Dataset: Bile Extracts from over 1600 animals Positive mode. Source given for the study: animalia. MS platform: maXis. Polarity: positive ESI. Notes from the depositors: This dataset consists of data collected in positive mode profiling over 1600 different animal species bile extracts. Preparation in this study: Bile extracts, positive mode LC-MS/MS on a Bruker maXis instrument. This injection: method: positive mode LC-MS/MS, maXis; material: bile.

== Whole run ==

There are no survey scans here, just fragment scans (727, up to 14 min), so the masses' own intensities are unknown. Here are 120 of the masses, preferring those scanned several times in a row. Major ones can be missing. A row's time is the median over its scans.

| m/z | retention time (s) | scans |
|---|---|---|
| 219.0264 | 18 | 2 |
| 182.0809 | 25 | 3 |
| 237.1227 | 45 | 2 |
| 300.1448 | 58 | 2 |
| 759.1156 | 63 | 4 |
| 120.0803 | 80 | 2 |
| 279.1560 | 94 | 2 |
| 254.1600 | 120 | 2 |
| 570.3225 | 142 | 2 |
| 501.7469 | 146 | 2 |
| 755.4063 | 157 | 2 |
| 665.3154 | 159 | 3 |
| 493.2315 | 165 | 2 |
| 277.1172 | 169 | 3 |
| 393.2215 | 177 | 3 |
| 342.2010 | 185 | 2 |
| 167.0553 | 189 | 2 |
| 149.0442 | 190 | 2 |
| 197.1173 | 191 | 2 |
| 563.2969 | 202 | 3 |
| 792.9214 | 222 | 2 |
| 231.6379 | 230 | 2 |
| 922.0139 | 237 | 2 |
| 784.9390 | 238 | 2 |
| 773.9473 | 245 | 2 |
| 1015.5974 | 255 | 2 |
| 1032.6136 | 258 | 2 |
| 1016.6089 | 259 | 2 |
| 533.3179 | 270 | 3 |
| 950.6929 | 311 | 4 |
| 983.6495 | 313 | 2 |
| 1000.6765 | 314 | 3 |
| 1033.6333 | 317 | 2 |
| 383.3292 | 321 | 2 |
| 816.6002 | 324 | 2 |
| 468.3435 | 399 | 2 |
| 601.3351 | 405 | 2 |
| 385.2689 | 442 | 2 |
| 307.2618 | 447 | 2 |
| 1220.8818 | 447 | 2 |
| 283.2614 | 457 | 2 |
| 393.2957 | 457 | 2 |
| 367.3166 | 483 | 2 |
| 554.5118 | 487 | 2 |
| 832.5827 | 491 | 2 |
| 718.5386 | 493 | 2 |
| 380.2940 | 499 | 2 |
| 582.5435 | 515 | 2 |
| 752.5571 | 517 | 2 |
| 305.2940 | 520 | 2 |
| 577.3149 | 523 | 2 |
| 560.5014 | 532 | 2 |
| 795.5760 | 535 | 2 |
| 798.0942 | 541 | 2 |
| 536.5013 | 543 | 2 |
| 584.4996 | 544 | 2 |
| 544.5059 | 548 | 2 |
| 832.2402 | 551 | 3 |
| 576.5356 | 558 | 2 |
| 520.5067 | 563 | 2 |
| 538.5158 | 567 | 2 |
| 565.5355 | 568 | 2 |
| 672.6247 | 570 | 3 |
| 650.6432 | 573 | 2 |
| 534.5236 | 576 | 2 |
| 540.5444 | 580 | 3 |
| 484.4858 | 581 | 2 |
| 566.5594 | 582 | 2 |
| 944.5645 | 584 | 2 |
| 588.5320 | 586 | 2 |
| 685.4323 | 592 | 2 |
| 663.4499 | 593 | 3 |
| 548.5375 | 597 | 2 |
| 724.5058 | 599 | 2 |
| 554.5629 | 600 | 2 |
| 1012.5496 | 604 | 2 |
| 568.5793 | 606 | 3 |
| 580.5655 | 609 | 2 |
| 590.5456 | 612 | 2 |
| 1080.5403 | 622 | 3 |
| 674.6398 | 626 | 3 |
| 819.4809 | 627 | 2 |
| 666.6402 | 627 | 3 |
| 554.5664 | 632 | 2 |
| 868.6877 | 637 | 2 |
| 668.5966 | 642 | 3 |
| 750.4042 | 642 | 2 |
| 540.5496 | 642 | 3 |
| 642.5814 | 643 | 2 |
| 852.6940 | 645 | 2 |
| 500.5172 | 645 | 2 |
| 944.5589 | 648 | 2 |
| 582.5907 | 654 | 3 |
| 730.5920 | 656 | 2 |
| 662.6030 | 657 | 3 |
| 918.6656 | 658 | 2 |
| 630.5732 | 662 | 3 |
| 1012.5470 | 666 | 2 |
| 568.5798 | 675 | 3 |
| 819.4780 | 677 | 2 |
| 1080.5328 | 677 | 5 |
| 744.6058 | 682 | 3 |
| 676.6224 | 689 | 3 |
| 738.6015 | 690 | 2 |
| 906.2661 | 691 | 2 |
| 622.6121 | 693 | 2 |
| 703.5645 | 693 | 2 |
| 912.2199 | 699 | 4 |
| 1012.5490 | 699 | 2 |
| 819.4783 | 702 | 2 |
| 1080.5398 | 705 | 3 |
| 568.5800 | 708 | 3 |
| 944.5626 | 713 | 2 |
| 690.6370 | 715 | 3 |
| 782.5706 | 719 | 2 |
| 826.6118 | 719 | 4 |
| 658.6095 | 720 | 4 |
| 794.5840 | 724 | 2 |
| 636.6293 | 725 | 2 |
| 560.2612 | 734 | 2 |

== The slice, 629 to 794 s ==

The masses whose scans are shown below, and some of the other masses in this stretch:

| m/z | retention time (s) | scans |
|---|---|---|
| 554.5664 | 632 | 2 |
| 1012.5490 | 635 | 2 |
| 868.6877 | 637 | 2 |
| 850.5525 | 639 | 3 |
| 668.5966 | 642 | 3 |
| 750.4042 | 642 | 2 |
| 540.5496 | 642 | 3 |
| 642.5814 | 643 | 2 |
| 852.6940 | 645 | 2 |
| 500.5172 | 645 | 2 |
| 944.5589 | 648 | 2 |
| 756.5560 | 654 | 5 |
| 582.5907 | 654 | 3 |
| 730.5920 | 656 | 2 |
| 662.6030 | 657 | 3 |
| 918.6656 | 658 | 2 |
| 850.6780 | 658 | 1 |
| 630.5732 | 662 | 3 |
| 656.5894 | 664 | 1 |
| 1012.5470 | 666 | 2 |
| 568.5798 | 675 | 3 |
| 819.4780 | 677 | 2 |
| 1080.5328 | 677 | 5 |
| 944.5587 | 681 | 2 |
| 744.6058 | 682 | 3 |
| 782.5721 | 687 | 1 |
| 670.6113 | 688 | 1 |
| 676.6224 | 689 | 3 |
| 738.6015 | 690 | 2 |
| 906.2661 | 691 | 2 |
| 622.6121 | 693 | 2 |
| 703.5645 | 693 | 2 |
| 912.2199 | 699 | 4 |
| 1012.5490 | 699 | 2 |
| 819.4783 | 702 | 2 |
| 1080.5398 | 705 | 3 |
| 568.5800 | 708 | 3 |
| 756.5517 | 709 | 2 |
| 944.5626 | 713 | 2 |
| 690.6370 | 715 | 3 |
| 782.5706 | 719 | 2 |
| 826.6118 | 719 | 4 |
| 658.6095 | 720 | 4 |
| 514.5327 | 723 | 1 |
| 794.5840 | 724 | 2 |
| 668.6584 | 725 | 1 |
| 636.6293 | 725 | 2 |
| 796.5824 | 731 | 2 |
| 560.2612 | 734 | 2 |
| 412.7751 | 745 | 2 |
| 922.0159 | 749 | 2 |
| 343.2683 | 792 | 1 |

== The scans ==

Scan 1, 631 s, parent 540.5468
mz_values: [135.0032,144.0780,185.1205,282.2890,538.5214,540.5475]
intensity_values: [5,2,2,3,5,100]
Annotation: Reads as inorganic or metal-containing ion. A better scan would help confirm this.

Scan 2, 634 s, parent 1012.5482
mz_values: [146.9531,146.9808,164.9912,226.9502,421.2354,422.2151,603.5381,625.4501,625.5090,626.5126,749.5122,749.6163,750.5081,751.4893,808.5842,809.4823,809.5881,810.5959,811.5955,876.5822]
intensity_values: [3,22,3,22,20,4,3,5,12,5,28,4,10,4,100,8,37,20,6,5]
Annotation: Ion C53H84NNaO14P+, likely [M+Na]+ of C53H84NO14P; structure open. A better scan would help confirm this.
Candidates for C53H84NO14P [M+Na]+, with the chance of each: Ridaforolimus, COC1CC2CCC(C)C(O)(O2)C(=O)C(=O)N2CCCCC2C(=O)OC(C(C)CC2CCC(OP(C)(C)=O)C(OC)C2)CC(=O)C(C)C=C(C)C(O)C(OC)C(=O)C(C)CC(C)C=CC=CC=C1C 34%; COC1CC2CCC(C)C(O)(O2)C(=O)C(=O)N2CCCCC2C(=O)OC(C(C)CC2CCC(OP(C)(C)=O)C(OC)C2)CC(=O)C(C)=CC(C)C(O)C(OC)C(=O)C(C)CC(C)C=CC=CC=C1C 6%; COC1CC2CCC(C)C(O)(O2)C(=O)C(=O)N2CCCCC2C(=O)OC(CCCC2CCC(OP(C)(C)=O)C(OC)C2)CC(=O)C(C)C=C(C)C(O)C(OC)C(=O)C(C)CC(C)C=CC=CC=C1C 5%; COC1CC2CCC(C)C(O)(O2)C(=O)C(=O)N2CCCCC2C(=O)OC(C(C)CCOC2CCC(OP(C)(C)=O)CC2)CC(=O)C(C)C=C(C)C(O)C(OC)C(=O)C(C)CC(C)C=CC=CC=C1C 4%; none of these 51%
Peaks: 146.9808 = C2H5NaO4P+; 810.5959 = C51H81NNaO5+

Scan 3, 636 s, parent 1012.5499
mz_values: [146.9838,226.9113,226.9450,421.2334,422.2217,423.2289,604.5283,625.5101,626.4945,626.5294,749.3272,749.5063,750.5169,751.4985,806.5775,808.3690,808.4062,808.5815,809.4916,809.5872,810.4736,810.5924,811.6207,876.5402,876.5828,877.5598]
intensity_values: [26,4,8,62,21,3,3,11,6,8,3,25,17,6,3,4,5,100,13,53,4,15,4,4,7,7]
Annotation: Ion C53H84NNaO14P+, likely [M+Na]+ of C53H84NO14P; structure open. A better scan would help confirm this.
Candidates for C53H84NO14P [M+Na]+, with the chance of each: Ridaforolimus, COC1CC2CCC(C)C(O)(O2)C(=O)C(=O)N2CCCCC2C(=O)OC(C(C)CC2CCC(OP(C)(C)=O)C(OC)C2)CC(=O)C(C)C=C(C)C(O)C(OC)C(=O)C(C)CC(C)C=CC=CC=C1C 34%; COC1CC2CCC(C)C(O)(O2)C(=O)C(=O)N2CCCCC2C(=O)OC(C(C)CC2CCC(OP(C)(C)=O)C(OC)C2)CC(=O)C(C)=CC(C)C(O)C(OC)C(=O)C(C)CC(C)C=CC=CC=C1C 6%; COC1CC2CCC(C)C(O)(O2)C(=O)C(=O)N2CCCCC2C(=O)OC(CCCC2CCC(OP(C)(C)=O)C(OC)C2)CC(=O)C(C)C=C(C)C(O)C(OC)C(=O)C(C)CC(C)C=CC=CC=C1C 5%; COC1CC2CCC(C)C(O)(O2)C(=O)C(=O)N2CCCCC2C(=O)OC(C(C)CCOC2CCC(OP(C)(C)=O)CC2)CC(=O)C(C)C=C(C)C(O)C(OC)C(=O)C(C)CC(C)C=CC=CC=C1C 4%; none of these 51%
Peaks: 146.9838 = C4H4O4P+; 808.5815 = C51H79NNaO5+

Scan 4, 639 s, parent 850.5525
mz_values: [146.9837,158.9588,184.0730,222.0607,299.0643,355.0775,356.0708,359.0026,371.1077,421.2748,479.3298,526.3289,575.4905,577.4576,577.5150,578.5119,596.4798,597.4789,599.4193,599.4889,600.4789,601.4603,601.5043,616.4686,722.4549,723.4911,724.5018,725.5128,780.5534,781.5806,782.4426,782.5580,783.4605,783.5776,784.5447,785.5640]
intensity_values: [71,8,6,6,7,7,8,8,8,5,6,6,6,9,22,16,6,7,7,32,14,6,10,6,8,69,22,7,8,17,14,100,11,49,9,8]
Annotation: Tentative composition C45H82NNaO10P+. Another ion of the same compound would help confirm this.
Peaks: 146.9837 = C4H4O4P+; 222.0607 = C7H12NO7+; 299.0643 = C11H17NaO6P+; 479.3298 = C26H48NaO6+; 599.4193 = C35H61NaO4P+; 785.5640 = C44H82O9P+ (CNNaO lost)

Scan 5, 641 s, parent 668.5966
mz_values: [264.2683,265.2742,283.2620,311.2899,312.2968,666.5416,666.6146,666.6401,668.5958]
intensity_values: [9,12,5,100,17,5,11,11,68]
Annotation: Tentative composition C44H78NO3+. A better scan would help confirm this. Some main peaks are unassigned, so the spectrum may be mixed.

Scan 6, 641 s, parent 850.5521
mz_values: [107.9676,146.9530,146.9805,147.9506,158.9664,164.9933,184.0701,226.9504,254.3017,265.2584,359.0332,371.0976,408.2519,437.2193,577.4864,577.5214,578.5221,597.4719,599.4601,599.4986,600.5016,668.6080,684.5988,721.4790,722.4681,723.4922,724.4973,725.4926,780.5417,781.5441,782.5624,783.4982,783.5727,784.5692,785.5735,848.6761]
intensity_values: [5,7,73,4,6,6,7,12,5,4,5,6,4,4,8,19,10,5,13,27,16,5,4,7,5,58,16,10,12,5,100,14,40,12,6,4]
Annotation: Tentative composition C45H82NNaO10P+. Another ion of the same compound would help confirm this.
Peaks: 146.9805 = C2H5NaO4P+; 577.5214 = C40H67NO+•; 783.5727 = C44H82NO8P+•

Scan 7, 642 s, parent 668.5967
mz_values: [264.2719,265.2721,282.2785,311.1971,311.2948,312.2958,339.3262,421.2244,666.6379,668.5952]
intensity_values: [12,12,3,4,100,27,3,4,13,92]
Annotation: Tentative composition C44H78NO3+. A better scan would help confirm this.
Peaks: 311.2948 = C20H39O2+; 668.5952 = C44H78NO3+ (precursor)

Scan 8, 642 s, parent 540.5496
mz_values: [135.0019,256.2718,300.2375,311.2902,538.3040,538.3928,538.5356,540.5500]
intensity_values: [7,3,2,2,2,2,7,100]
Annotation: Reads as inorganic or metal-containing ion. A better scan would help confirm this.

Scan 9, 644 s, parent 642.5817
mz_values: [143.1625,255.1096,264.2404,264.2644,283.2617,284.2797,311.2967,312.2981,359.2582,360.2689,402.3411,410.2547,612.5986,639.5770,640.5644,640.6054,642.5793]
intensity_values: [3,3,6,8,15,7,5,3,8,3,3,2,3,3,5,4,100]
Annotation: Tentative composition C42H76NO3+. A better scan would help confirm this.

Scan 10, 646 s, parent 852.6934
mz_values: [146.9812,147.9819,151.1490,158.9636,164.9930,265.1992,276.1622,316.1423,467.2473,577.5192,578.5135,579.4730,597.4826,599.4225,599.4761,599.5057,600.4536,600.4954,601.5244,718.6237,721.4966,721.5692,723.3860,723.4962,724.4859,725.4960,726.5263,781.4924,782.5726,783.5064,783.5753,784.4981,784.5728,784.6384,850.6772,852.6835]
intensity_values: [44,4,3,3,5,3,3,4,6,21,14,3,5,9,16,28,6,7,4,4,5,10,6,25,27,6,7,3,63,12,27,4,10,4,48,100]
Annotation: Tentative composition C47H96N3NaO6P+. Another ion of the same compound would help confirm this.

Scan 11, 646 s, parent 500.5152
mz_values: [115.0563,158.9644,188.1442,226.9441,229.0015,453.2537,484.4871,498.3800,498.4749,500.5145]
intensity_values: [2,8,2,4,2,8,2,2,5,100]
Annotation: Reads as inorganic or metal-containing ion. A better scan would help confirm this.

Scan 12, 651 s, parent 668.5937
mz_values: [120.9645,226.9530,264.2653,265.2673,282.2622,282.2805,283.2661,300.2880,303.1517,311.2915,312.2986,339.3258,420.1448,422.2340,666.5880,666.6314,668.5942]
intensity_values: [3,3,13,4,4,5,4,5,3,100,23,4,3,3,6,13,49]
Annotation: Tentative composition C44H78NO3+. A better scan would help confirm this.
Peaks: 300.2880 = C18H38NO2+; 311.2915 = C20H39O2+; 339.3258 = C22H43O2+; 668.5942 = C44H78NO3+ (precursor)

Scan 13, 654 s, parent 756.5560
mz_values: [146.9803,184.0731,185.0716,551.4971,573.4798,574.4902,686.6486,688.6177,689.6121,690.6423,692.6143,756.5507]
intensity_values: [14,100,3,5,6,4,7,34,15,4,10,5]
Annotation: Tentative composition C42H79NO8P+.
Peaks: 184.0731 = C5H15NO4P+; 551.4971 = C35H67O4+; 756.5507 = C42H79NO8P+ (precursor)

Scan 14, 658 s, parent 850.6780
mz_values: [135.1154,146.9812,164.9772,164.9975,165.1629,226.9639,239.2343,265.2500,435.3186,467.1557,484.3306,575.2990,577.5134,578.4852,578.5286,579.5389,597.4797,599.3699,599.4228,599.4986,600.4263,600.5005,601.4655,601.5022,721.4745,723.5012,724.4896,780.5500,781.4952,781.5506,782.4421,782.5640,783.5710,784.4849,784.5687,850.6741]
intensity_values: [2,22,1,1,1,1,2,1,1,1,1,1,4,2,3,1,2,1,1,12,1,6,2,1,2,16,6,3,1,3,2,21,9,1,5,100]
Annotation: Tentative composition C48H93NNaO9+. Another ion of the same compound would help confirm this.

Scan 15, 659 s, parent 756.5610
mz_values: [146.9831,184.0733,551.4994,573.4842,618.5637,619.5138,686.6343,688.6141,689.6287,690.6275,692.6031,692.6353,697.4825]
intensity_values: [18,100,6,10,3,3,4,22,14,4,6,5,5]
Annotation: Tentatively the lipid SM 36:5;O3 (C41H75N2O7P, [M+NH4]+).
Peaks: 146.9831 = C4H4O4P+; 184.0733 = C5H15NO4P+; 551.4994 = C35H67O4+

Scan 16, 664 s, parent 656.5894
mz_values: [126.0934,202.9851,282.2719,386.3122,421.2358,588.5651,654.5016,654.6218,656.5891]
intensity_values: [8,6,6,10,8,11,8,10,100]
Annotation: Tentative composition C41H79NNaO3+. Another ion of the same compound would help confirm this.

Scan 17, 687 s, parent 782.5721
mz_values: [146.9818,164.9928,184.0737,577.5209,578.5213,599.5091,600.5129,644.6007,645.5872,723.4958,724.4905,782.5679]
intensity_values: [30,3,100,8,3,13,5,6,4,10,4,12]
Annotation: Tentatively the lipid PC 36:4 (C44H80NO8P, [M+H]+). A better scan would help confirm this.
Peaks: 723.4958 = C41H72O8P+ (C3H9N lost); 782.5679 = C44H81NO8P+ (precursor)

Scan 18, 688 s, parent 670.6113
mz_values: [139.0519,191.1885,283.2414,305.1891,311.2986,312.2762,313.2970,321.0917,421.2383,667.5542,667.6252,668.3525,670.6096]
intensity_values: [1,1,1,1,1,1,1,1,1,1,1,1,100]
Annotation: Tentative composition C44H80NO3+. A better scan would help confirm this.

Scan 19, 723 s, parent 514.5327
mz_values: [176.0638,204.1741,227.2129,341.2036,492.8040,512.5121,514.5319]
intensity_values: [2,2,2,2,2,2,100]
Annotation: Tentative composition C36H68N+.

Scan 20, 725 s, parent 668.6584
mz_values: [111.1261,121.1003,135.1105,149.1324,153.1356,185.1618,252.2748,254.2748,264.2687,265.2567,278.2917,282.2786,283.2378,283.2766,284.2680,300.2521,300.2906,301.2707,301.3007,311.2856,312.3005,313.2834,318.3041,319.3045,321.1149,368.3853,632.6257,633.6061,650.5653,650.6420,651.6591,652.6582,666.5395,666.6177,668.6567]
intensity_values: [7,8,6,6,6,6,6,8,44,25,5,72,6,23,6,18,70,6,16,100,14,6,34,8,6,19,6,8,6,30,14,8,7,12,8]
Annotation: Low-mass fragments fit 149.1324 C11H17+, 121.1003 C9H13+.

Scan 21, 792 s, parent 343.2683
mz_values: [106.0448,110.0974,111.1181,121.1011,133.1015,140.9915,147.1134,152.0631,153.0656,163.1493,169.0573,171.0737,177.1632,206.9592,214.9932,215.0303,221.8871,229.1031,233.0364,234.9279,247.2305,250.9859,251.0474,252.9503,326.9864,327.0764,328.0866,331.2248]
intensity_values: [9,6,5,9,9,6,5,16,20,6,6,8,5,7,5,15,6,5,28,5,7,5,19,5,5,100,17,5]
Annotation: Low-mass fragments fit 133.1015 C10H13+, 121.1011 C9H13+.

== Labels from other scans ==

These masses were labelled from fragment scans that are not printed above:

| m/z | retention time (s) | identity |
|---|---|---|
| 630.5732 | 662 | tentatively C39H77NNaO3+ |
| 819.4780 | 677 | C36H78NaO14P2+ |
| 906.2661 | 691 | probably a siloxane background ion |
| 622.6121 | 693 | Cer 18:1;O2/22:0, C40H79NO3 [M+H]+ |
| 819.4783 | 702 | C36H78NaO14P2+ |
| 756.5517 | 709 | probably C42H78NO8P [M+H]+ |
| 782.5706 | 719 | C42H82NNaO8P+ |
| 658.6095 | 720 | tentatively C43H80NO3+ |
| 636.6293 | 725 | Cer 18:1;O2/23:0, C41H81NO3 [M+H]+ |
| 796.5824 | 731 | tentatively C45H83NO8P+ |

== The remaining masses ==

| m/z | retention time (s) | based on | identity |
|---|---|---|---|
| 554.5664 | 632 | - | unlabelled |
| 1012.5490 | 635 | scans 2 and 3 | probably C53H84NO14P [M+Na]+ |
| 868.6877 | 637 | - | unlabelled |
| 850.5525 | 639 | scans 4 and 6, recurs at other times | tentatively C45H82NNaO10P+ (perhaps background, or a peak's tail) |
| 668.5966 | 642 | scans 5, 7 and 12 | tentatively C44H78NO3+ (the spectrum may be mixed) |
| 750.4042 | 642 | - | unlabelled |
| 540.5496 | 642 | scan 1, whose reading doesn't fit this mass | unlabelled |
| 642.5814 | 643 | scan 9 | tentatively C42H76NO3+ |
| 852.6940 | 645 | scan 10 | tentatively C47H96N3NaO6P+ |
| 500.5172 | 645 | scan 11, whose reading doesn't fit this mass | unlabelled |
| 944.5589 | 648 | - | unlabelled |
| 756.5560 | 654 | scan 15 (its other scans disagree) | tentatively SM 36:5;O3, C41H75N2O7P [M+NH4]+ |
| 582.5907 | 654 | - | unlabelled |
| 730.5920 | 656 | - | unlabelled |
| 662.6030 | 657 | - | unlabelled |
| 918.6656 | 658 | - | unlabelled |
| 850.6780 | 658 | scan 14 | tentatively C48H93NNaO9+ |
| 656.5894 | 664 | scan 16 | tentatively C41H79NNaO3+ |
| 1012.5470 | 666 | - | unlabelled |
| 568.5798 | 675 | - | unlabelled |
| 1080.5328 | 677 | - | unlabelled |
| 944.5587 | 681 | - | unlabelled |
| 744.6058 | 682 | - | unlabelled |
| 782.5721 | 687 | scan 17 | tentatively PC 36:4, C44H80NO8P [M+H]+ |
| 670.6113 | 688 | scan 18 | tentatively C44H80NO3+ |
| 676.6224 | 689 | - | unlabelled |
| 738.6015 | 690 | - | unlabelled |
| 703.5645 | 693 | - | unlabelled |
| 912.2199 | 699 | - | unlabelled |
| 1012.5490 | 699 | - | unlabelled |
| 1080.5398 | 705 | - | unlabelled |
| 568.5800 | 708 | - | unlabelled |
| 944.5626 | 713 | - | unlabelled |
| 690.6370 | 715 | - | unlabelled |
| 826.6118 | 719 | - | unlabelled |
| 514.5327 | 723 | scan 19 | tentatively C36H68N+ |
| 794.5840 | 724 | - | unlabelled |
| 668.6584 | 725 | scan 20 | unlabelled |
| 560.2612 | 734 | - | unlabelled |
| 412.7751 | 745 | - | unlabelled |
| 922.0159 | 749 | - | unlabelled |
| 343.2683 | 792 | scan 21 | unlabelled |